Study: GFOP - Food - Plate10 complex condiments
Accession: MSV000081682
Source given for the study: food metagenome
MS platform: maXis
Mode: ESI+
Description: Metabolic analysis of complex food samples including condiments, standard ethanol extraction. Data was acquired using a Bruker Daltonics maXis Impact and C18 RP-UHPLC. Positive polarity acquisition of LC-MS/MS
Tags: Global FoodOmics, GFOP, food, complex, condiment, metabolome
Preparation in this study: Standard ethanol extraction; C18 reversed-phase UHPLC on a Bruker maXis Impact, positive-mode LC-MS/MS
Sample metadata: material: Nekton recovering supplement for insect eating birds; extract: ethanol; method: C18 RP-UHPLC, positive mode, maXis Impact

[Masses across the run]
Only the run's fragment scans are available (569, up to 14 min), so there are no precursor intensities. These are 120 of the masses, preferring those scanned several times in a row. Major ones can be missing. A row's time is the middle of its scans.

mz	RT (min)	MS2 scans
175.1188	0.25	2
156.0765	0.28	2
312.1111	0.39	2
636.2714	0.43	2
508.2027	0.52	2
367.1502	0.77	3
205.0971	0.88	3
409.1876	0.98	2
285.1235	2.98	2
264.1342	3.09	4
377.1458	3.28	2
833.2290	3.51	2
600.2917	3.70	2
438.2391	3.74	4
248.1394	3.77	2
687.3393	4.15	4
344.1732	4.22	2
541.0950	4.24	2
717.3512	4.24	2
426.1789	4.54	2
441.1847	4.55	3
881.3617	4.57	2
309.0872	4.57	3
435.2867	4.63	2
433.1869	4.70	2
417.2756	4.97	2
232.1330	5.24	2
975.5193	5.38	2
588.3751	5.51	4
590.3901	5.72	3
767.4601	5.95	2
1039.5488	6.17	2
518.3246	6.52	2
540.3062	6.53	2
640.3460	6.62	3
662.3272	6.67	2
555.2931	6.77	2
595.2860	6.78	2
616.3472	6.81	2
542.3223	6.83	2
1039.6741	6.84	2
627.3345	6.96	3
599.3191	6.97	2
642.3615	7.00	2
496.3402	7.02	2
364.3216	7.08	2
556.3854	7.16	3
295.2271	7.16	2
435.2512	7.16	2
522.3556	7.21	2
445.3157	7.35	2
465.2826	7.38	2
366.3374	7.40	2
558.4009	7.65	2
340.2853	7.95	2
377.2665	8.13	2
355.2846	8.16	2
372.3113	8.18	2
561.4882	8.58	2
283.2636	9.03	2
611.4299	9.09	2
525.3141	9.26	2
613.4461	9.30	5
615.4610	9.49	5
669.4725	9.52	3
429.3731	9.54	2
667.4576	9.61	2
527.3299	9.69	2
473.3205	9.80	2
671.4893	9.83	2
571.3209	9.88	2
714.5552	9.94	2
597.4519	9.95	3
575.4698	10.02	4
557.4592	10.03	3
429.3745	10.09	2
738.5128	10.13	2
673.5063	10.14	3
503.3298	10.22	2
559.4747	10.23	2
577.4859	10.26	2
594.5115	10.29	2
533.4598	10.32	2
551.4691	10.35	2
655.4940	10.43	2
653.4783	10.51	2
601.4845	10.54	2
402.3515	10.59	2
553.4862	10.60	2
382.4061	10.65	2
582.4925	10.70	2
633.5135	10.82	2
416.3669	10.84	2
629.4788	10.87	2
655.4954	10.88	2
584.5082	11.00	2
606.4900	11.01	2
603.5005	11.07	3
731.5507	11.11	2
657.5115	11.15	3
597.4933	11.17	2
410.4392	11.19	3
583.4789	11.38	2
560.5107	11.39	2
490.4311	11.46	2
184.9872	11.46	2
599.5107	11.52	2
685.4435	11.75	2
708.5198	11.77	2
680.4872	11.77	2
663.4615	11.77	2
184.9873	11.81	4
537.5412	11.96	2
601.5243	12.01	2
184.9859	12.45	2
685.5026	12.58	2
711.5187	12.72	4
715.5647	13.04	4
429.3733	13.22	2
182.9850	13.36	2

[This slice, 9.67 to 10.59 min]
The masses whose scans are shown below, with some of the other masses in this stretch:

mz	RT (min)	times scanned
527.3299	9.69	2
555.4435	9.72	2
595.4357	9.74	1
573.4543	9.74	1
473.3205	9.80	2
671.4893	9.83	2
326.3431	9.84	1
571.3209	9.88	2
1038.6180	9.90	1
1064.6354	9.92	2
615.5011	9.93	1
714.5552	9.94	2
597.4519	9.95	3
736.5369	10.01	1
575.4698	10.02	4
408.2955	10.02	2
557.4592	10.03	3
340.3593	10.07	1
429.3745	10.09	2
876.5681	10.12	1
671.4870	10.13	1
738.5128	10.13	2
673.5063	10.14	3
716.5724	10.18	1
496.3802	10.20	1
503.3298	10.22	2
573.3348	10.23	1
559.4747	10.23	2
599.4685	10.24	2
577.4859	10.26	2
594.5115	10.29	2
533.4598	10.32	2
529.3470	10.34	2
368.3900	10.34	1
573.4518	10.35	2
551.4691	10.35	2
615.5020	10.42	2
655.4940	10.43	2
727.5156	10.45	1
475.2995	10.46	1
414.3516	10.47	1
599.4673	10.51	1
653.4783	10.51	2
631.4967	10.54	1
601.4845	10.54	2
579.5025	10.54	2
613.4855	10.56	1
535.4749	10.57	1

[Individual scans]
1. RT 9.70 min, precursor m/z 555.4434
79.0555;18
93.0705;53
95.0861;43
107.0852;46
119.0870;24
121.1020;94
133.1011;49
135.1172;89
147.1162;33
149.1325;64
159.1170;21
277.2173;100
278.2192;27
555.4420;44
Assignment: Best ion formula, uncertain: C36H59O4+. This ion alone may not settle the call.
Peak formulas, by exact mass: m/z 555.4420 C36H59O4+ precursor; m/z 277.2173 C18H29O2+; m/z 159.1170 C12H15+; m/z 149.1325 C11H17+; m/z 147.1162 C11H15+; m/z 135.1172 C10H15+; m/z 133.1011 C10H13+; m/z 121.1020 C9H13+; m/z 107.0852 C8H11+; m/z 95.0861 C7H11+; m/z 93.0705 C7H9+

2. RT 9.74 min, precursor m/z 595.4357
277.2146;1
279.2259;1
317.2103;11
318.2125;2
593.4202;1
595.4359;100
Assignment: C36H60NaO5+; most likely C36H60O5 as [M+Na]+. No structure assigned. This ion alone may not settle the call.

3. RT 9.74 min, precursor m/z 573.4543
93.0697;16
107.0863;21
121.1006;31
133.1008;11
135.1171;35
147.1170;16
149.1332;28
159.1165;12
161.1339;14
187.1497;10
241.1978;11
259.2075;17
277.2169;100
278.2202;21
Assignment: Elutes with scan 2, and the two masses fit one molecule, C36H60O5, as [M+Na]+ there and [M+H]+ here. That would make the ion C36H61O5+.
Peak formulas, by exact mass: m/z 277.2169 C18H29O2+; m/z 159.1165 C12H15+; m/z 149.1332 C11H17+; m/z 147.1170 C11H15+; m/z 135.1171 C10H15+; m/z 133.1008 C10H13+; m/z 121.1006 C9H13+; m/z 107.0863 C8H11+; m/z 93.0697 C7H9+

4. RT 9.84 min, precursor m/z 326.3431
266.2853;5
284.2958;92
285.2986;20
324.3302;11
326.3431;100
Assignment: Best ion formula, uncertain: C21H44NO+.
Possible structures for C21H43NO [M+H]+ (probability): N-propan-2-yloctadecanamide, CCCCCCCCCCCCCCCCCC(=O)NC(C)C (0.14); 16-methyl-N-propan-2-ylheptadecanamide, CC(C)CCCCCCCCCCCCCCC(=O)NC(C)C (0.07); none of these (0.79)
Peak formulas, by exact mass: m/z 326.3431 C21H44NO+ precursor; m/z 284.2958 C18H38NO+ loss of C3H6; m/z 266.2853 C18H36N+ loss of C3H8O

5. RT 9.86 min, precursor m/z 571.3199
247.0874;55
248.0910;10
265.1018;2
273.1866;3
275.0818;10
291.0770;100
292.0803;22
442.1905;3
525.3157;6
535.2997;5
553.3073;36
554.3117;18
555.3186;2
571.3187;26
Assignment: Ranked ion formulas (unconfirmed): C32H47N2O5S+, score 0.62. If C32H47N2O5S+: assigned product ions: 553.3073 C32H45N2O4S+, 535.2997 C32H43N2O3S+, 525.3157 C31H45N2O3S+, 291.0770 C17H11N2O3+, 275.0818 C17H11N2O2+, 247.0874 C16H11N2O+. Mass differences fit H2O to 553.3073.

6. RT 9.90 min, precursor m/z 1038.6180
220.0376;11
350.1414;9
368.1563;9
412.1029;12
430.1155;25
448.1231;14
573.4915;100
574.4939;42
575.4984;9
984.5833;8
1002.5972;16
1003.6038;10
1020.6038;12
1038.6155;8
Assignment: Mass differences fit H2O to 1020.6038, 2 H2O to 1002.5972.

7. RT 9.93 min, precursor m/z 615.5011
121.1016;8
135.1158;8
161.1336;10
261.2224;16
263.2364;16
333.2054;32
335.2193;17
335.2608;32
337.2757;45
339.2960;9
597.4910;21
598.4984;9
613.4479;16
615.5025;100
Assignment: Mass differences fit H2O to 597.4910. Small ions: 121.1016 C9H13+.

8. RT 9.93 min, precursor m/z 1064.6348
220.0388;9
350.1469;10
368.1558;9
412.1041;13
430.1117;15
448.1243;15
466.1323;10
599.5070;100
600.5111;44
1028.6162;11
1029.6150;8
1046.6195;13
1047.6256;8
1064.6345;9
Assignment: Mass differences fit H2O to 1046.6195, 2 H2O to 1028.6162.

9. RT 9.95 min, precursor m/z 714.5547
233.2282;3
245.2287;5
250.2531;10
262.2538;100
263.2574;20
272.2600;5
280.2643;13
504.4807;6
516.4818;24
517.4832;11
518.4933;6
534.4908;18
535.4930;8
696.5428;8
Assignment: Tentatively the lipid HexCer 34:2;O3 (C40H75NO9, [M+H]+).
Peak formulas, by exact mass: m/z 696.5428 C40H74NO8+ loss of H2O; m/z 534.4908 C34H64NO3+ loss of C6H12O6; m/z 518.4933 C34H64NO2+ loss of C6H12O7; m/z 280.2643 C18H34NO+; m/z 262.2538 C18H32N+; m/z 250.2531 C17H32N+

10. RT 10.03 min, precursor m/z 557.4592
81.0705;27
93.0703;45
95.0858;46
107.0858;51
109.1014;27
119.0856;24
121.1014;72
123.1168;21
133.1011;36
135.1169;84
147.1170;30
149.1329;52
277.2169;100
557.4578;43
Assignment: Composition C36H61O4+; not identified further.
Peak formulas, by exact mass: m/z 557.4578 C36H61O4+ precursor; m/z 277.2169 C18H29O2+; m/z 149.1329 C11H17+; m/z 147.1170 C11H15+; m/z 135.1169 C10H15+; m/z 133.1011 C10H13+; m/z 123.1168 C9H15+; m/z 121.1014 C9H13+; m/z 119.0856 C9H11+; m/z 109.1014 C8H13+; m/z 107.0858 C8H11+; m/z 95.0858 C7H11+; m/z 93.0703 C7H9+; m/z 81.0705 C6H9+

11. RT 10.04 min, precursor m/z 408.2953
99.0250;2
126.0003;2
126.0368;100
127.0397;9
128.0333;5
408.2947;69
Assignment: C24H42NO2S+; most likely C24H41NO2S as [M+H]+. No structure assigned.
Peak formulas, by exact mass: m/z 408.2947 C24H42NO2S+ precursor; m/z 126.0368 C6H8NS+

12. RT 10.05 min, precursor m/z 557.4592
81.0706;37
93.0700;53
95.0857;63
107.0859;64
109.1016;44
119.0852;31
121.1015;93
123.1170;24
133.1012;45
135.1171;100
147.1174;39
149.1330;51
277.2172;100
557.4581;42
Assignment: Composition C36H61O4+; not identified further.
Peak formulas, by exact mass: m/z 557.4581 C36H61O4+ precursor; m/z 277.2172 C18H29O2+; m/z 149.1330 C11H17+; m/z 147.1174 C11H15+; m/z 135.1171 C10H15+; m/z 133.1012 C10H13+; m/z 123.1170 C9H15+; m/z 121.1015 C9H13+; m/z 119.0852 C9H11+; m/z 109.1016 C8H13+; m/z 107.0859 C8H11+; m/z 95.0857 C7H11+; m/z 93.0700 C7H9+; m/z 81.0706 C6H9+

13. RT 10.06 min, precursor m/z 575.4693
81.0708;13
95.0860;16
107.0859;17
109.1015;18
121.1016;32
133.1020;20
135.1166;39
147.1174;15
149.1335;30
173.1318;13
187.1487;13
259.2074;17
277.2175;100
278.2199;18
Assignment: Best ion formula, uncertain: C36H63O5+.
Peak formulas, by exact mass: m/z 277.2175 C18H29O2+; m/z 187.1487 C14H19+; m/z 173.1318 C13H17+; m/z 147.1174 C11H15+; m/z 135.1166 C10H15+; m/z 133.1020 C10H13+; m/z 121.1016 C9H13+; m/z 109.1015 C8H13+; m/z 107.0859 C8H11+; m/z 95.0860 C7H11+; m/z 81.0708 C6H9+

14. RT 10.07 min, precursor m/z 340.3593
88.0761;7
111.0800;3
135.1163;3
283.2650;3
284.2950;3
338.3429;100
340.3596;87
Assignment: Ranked ion formulas (unconfirmed): C22H46NO+, score 0.54. Top candidate: [M+H]+ of C22H45NO. Small ions: 88.0761 C4H10NO+.

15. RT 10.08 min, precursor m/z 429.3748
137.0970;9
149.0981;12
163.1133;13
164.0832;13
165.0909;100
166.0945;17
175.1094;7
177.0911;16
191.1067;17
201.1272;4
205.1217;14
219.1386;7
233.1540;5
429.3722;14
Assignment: Composition C29H49O2+; not identified further.
Possible structures for C29H48O2 [M+H]+ (probability): Cc1c(C)c2c(c(C)c1O)CCC(C)(C=CCC(C)CCCC(C)CCCC(C)C)O2 (0.26); none of these (0.74)
Peak formulas, by exact mass: m/z 429.3722 C29H49O2+ precursor; m/z 233.1540 C15H21O2+ loss of C14H28; m/z 219.1386 C14H19O2+; m/z 205.1217 C13H17O2+; m/z 201.1272 C14H17O+; m/z 191.1067 C12H15O2+; m/z 177.0911 C11H13O2+; m/z 165.0909 C10H13O2+; m/z 164.0832 C10H12O2+•; m/z 137.0970 C9H13O+

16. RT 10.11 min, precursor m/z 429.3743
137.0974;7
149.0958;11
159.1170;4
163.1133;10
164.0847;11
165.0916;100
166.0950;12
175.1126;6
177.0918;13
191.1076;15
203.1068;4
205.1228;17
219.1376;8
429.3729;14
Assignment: Composition C29H49O2+; not identified further.
Possible structures for C29H48O2 [M+H]+ (probability): Cc1c(C)c2c(c(C)c1O)CCC(C)(C=CCC(C)CCCC(C)CCCC(C)C)O2 (0.26); none of these (0.74)
Peak formulas, by exact mass: m/z 429.3729 C29H49O2+ precursor; m/z 219.1376 C14H19O2+; m/z 205.1228 C13H17O2+; m/z 203.1068 C13H15O2+; m/z 191.1076 C12H15O2+; m/z 177.0918 C11H13O2+; m/z 175.1126 C12H15O+; m/z 165.0916 C10H13O2+; m/z 159.1170 C12H15+; m/z 149.0958 C10H13O+

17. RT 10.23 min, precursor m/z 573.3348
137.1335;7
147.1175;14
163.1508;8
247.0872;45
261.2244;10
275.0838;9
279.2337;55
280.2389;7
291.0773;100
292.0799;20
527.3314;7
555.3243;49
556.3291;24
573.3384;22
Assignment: Mass differences fit H2O to 555.3243. Small ions: 147.1175 C11H15+.

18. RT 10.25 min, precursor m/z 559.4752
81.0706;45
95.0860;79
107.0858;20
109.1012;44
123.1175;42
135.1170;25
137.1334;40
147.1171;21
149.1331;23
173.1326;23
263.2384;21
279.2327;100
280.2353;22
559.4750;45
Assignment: Composition C36H63O4+; not identified further.
Peak formulas, by exact mass: m/z 559.4750 C36H63O4+ precursor; m/z 279.2327 C18H31O2+; m/z 173.1326 C13H17+; m/z 149.1331 C11H17+; m/z 147.1171 C11H15+; m/z 137.1334 C10H17+; m/z 135.1170 C10H15+; m/z 123.1175 C9H15+; m/z 109.1012 C8H13+; m/z 107.0858 C8H11+; m/z 95.0860 C7H11+; m/z 81.0706 C6H9+

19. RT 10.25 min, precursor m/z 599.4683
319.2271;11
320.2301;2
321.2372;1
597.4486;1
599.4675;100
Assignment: C36H64NaO5+; most likely C36H64O5 as [M+Na]+. No structure assigned.
Peak formulas, by exact mass: m/z 599.4675 C36H64NaO5+ precursor; m/z 319.2271 C20H31O3+

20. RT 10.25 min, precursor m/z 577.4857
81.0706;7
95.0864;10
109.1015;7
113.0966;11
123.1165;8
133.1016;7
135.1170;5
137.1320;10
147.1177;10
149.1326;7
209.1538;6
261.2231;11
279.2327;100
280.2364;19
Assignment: Appears at about the same time as scan 19, and the two masses fit one molecule, C36H64O5, as [M+Na]+ there and [M+H]+ here. The ion is then C36H65O5+.
Peak formulas, by exact mass: m/z 279.2327 C18H31O2+; m/z 209.1538 C13H21O2+; m/z 149.1326 C11H17+; m/z 147.1177 C11H15+; m/z 137.1320 C10H17+; m/z 135.1170 C10H15+; m/z 133.1016 C10H13+; m/z 123.1165 C9H15+; m/z 113.0966 C7H13O+; m/z 109.1015 C8H13+; m/z 95.0864 C7H11+; m/z 81.0706 C6H9+

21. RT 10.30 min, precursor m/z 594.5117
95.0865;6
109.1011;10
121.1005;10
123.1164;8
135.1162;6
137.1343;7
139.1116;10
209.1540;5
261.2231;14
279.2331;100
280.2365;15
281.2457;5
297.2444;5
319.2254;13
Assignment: Appears at about the same time as scan 19, and together they fit one molecule, C36H64O5, as [M+Na]+ there and [M+NH4]+ here. That would make the ion C36H68NO5+.
Peak formulas, by exact mass: m/z 319.2254 C20H31O3+; m/z 279.2331 C18H31O2+; m/z 209.1540 C13H21O2+; m/z 139.1116 C9H15O+; m/z 135.1162 C10H15+; m/z 123.1164 C9H15+; m/z 121.1005 C9H13+; m/z 109.1011 C8H13+; m/z 95.0865 C7H11+

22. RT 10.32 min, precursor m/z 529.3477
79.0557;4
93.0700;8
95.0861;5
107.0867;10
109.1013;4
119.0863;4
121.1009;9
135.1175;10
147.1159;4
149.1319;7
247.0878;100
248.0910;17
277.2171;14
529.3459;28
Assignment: Small ions: 149.1319 C11H17+, 135.1175 C10H15+, 121.1009 C9H13+, 93.0700 C7H9+.

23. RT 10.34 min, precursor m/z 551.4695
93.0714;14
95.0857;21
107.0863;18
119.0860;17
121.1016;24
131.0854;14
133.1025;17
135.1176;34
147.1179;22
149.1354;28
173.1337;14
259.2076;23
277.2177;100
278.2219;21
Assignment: Small ions: 135.1176 C10H15+, 131.0854 C10H11+, 121.1016 C9H13+, 119.0860 C9H11+, 107.0863 C8H11+, 95.0857 C7H11+.

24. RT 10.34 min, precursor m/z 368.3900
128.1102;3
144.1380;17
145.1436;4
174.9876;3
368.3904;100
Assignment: Composition C24H50NO+; not identified further.
Peak formulas, by exact mass: m/z 368.3904 C24H50NO+ precursor; m/z 144.1380 C8H18NO+

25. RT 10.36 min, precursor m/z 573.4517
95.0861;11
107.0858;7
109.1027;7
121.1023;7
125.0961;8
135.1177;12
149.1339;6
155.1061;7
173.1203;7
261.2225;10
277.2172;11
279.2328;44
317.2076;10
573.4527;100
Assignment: Small ions: 125.0961 C8H13O+, 107.0858 C8H11+, 95.0861 C7H11+.

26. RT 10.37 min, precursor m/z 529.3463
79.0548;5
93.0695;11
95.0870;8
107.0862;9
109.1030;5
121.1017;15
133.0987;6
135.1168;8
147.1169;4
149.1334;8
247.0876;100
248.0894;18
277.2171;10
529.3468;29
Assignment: Small ions: 135.1168 C10H15+, 121.1017 C9H13+, 107.0862 C8H11+, 93.0695 C7H9+.

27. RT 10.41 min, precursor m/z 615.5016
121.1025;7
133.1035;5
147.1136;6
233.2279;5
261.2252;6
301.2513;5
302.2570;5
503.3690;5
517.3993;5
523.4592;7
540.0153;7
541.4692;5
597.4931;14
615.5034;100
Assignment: No confident match or formula.

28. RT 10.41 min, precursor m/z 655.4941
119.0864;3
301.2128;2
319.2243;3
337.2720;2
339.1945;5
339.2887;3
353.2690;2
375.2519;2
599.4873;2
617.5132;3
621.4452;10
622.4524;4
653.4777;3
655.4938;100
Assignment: Small ions: 119.0864 C9H11+.

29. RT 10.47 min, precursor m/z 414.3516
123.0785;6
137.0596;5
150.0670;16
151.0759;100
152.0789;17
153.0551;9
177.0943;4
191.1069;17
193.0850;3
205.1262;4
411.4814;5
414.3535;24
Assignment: Small ions: 153.0551 C8H9O3+, 151.0759 C9H11O2+.

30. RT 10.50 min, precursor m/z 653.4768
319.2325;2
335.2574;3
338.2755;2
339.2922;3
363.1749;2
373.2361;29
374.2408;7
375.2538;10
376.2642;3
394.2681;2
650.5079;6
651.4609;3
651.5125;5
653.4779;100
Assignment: Best ion formula, uncertain: C39H66NaO6+.
Peak formulas, by exact mass: m/z 653.4779 C39H66NaO6+ precursor; m/z 375.2538 C23H35O4+

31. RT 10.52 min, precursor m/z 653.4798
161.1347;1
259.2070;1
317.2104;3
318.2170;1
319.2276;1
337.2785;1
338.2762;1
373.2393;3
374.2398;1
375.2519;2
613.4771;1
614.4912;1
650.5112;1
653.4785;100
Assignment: Best ion formula, uncertain: C39H66NaO6+.
Peak formulas, by exact mass: m/z 653.4785 C39H66NaO6+ precursor; m/z 373.2393 C23H33O4+; m/z 319.2276 C20H31O3+; m/z 259.2070 C18H27O+

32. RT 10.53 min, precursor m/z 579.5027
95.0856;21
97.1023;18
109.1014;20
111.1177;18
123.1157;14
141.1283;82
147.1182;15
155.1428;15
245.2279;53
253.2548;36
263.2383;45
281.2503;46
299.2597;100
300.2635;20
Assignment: Small ions: 111.1177 C8H15+, 109.1014 C8H13+, 95.0856 C7H11+.

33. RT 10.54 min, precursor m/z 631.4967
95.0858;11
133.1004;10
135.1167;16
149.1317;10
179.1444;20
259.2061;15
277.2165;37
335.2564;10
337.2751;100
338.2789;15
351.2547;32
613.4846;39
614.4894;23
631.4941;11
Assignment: Best ion formula, uncertain: C39H67O6+.
Peak formulas, by exact mass: m/z 631.4941 C39H67O6+ precursor; m/z 614.4894 C39H66O5+•; m/z 613.4846 C39H65O5+ loss of H2O; m/z 351.2547 C21H35O4+; m/z 337.2751 C21H37O3+; m/z 335.2564 C21H35O3+; m/z 277.2165 C18H29O2+; m/z 259.2061 C18H27O+; m/z 149.1317 C11H17+; m/z 135.1167 C10H15+; m/z 133.1004 C10H13+; m/z 95.0858 C7H11+

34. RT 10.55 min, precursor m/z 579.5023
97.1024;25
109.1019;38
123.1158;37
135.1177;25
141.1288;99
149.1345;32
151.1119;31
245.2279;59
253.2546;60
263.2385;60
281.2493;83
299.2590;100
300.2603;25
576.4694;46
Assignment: Best ion formula, uncertain: C36H67O5+. This ion alone may not settle the call.

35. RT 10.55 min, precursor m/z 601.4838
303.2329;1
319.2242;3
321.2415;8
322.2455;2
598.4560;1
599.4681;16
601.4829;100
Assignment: C36H66NaO5+; most likely C36H66O5 as [M+Na]+. No structure assigned.

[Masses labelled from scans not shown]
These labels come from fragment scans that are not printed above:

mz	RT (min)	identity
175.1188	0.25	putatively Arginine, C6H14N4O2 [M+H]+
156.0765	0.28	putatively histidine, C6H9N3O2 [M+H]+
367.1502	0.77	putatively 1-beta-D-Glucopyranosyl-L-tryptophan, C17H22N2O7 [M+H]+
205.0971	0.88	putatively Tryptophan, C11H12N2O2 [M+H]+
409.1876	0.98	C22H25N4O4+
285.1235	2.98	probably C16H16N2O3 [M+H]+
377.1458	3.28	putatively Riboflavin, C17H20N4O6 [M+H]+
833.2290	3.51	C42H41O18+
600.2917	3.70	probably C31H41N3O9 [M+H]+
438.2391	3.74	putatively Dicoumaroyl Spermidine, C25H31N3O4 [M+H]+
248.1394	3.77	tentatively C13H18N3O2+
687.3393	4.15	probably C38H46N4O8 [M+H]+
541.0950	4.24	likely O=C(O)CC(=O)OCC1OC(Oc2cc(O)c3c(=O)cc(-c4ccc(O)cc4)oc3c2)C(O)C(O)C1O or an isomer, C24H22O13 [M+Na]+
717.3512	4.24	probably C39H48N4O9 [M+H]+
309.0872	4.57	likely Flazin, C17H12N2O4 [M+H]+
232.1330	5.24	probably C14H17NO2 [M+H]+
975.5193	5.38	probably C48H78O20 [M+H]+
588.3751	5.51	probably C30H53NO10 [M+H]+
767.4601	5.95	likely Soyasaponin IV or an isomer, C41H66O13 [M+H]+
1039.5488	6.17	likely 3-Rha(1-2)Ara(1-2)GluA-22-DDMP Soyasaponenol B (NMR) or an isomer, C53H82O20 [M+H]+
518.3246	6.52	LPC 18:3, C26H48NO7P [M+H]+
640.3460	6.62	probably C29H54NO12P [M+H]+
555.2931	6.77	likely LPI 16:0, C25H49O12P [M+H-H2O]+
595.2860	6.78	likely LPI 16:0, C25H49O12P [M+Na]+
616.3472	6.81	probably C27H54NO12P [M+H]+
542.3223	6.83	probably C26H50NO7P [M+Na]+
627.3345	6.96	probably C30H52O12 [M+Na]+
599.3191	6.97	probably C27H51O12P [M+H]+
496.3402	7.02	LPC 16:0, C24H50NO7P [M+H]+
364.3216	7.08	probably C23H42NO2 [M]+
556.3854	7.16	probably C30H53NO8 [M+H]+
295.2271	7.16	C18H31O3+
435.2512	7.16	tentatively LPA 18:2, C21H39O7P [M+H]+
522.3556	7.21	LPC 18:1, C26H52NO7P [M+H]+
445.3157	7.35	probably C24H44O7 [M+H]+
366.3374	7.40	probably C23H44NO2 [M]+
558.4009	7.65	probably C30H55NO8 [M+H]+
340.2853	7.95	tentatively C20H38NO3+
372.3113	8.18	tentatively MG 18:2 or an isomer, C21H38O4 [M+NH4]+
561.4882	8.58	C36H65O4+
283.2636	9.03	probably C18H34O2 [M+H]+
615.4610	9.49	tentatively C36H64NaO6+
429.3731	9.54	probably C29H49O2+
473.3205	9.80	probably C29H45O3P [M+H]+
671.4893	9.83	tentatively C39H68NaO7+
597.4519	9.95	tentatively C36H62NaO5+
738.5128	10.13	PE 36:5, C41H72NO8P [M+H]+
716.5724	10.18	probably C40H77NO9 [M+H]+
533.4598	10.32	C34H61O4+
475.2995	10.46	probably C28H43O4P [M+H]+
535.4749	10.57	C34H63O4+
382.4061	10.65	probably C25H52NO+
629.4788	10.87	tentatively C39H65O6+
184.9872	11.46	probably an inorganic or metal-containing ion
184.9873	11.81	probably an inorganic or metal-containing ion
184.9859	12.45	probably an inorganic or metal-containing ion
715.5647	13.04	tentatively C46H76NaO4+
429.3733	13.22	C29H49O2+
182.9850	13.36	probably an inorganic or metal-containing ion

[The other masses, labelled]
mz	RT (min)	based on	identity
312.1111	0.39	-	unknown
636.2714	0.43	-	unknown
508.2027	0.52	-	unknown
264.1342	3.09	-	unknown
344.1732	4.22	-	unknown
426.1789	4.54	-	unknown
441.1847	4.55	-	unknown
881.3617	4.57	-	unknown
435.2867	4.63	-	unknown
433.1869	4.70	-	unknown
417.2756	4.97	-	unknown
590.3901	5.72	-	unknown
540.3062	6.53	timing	probably [M+Na]+ of the molecule that gives 518.3246 (LPC 18:3)
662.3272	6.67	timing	probably [M+Na]+ of the molecule that gives 640.3460 (C29H54NO12P)
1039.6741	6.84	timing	probably [2M+H]+ of the molecule that gives 542.3223 (C26H50NO7P)
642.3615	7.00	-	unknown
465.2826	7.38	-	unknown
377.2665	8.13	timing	probably [M+Na]+ of the molecule that gives 372.3113 (tentatively MG 18:2 or an isomer)
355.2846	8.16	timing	probably [M+H]+ of the molecule that gives 372.3113 (tentatively MG 18:2 or an isomer)
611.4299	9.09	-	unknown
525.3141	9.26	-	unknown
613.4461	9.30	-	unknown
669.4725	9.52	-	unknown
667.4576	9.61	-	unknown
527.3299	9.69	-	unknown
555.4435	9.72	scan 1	tentatively C36H59O4+
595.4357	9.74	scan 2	probably C36H60O5 [M+Na]+
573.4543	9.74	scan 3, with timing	probably [M+H]+ of the molecule that gives 595.4357 (C36H60O5)
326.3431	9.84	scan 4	tentatively C21H44NO+
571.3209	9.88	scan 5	unknown
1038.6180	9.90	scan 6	unknown
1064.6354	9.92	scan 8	unknown
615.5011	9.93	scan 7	unknown
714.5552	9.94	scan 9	tentatively HexCer 34:2;O3, C40H75NO9 [M+H]+
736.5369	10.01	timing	probably [M+Na]+ of the molecule that gives 714.5552 (tentatively HexCer 34:2;O3)
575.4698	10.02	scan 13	tentatively C36H63O5+
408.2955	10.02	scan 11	probably C24H41NO2S [M+H]+
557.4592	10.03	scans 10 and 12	C36H61O4+
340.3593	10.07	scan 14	unknown
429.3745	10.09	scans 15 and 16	C29H49O2+
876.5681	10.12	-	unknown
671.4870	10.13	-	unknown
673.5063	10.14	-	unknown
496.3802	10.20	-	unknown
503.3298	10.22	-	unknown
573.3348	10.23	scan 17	unknown
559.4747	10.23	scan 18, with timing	probably [M+H-H2O]+ of the molecule that gives 594.5115 (C36H64O5)
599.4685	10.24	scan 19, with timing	probably [M+Na]+ of the molecule that gives 594.5115 (C36H64O5)
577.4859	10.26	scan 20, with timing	probably [M+H]+ of the molecule that gives 594.5115 (C36H64O5)
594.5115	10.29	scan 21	probably C36H64O5 [M+NH4]+
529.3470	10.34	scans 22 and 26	unknown
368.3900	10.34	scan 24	C24H50NO+
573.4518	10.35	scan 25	unknown
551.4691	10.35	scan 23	unknown
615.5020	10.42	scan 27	unknown
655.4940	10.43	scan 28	unknown
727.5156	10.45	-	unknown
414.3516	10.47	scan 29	unknown
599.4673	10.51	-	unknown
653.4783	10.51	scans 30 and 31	tentatively C39H66NaO6+
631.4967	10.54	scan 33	tentatively C39H67O6+
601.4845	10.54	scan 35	probably C36H66O5 [M+Na]+
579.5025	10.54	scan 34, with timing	probably [M+H]+ of the molecule that gives 601.4845 (C36H66O5)
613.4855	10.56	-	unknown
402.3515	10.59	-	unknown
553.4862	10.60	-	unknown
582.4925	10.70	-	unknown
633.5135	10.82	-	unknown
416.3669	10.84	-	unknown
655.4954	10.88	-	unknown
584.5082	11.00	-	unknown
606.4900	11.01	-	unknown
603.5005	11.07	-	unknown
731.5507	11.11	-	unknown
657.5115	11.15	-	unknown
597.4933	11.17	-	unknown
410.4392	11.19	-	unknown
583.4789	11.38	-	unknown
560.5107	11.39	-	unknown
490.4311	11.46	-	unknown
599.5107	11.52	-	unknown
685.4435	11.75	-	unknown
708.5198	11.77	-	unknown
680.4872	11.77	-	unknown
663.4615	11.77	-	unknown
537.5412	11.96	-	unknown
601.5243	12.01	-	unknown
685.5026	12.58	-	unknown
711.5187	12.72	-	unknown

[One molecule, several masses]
- At 6.52 min, 2 masses probably come from one molecule, LPC 18:3 (C26H48NO7P): 518.3246 [M+H]+ and 540.3062 [M+Na]+.
- At 6.62 min, 2 masses probably come from one molecule, C29H54NO12P: 640.3460 [M+H]+ and 662.3272 [M+Na]+.
- At 6.83 min, 2 masses probably come from one molecule, C26H50NO7P: 542.3223 [M+Na]+ and 1039.6741 [2M+H]+.
- At 8.18 min, 3 masses probably come from one molecule, tentatively MG 18:2 or an isomer (C21H38O4): 372.3113 [M+NH4]+, 355.2846 [M+H]+ and 377.2665 [M+Na]+.
- At 9.74 min, 2 masses probably come from one molecule, C36H60O5: 595.4357 [M+Na]+ and 573.4543 [M+H]+.
- At 9.94 min, 2 masses probably come from one molecule, tentatively HexCer 34:2;O3 (C40H75NO9): 714.5552 [M+H]+ and 736.5369 [M+Na]+.
- At 10.29 min, 4 masses probably come from one molecule, C36H64O5: 594.5115 [M+NH4]+, 577.4859 [M+H]+, 599.4685 [M+Na]+ and 559.4747 [M+H-H2O]+.
- At 10.54 min, 2 masses probably come from one molecule, C36H66O5: 601.4845 [M+Na]+ and 579.5025 [M+H]+.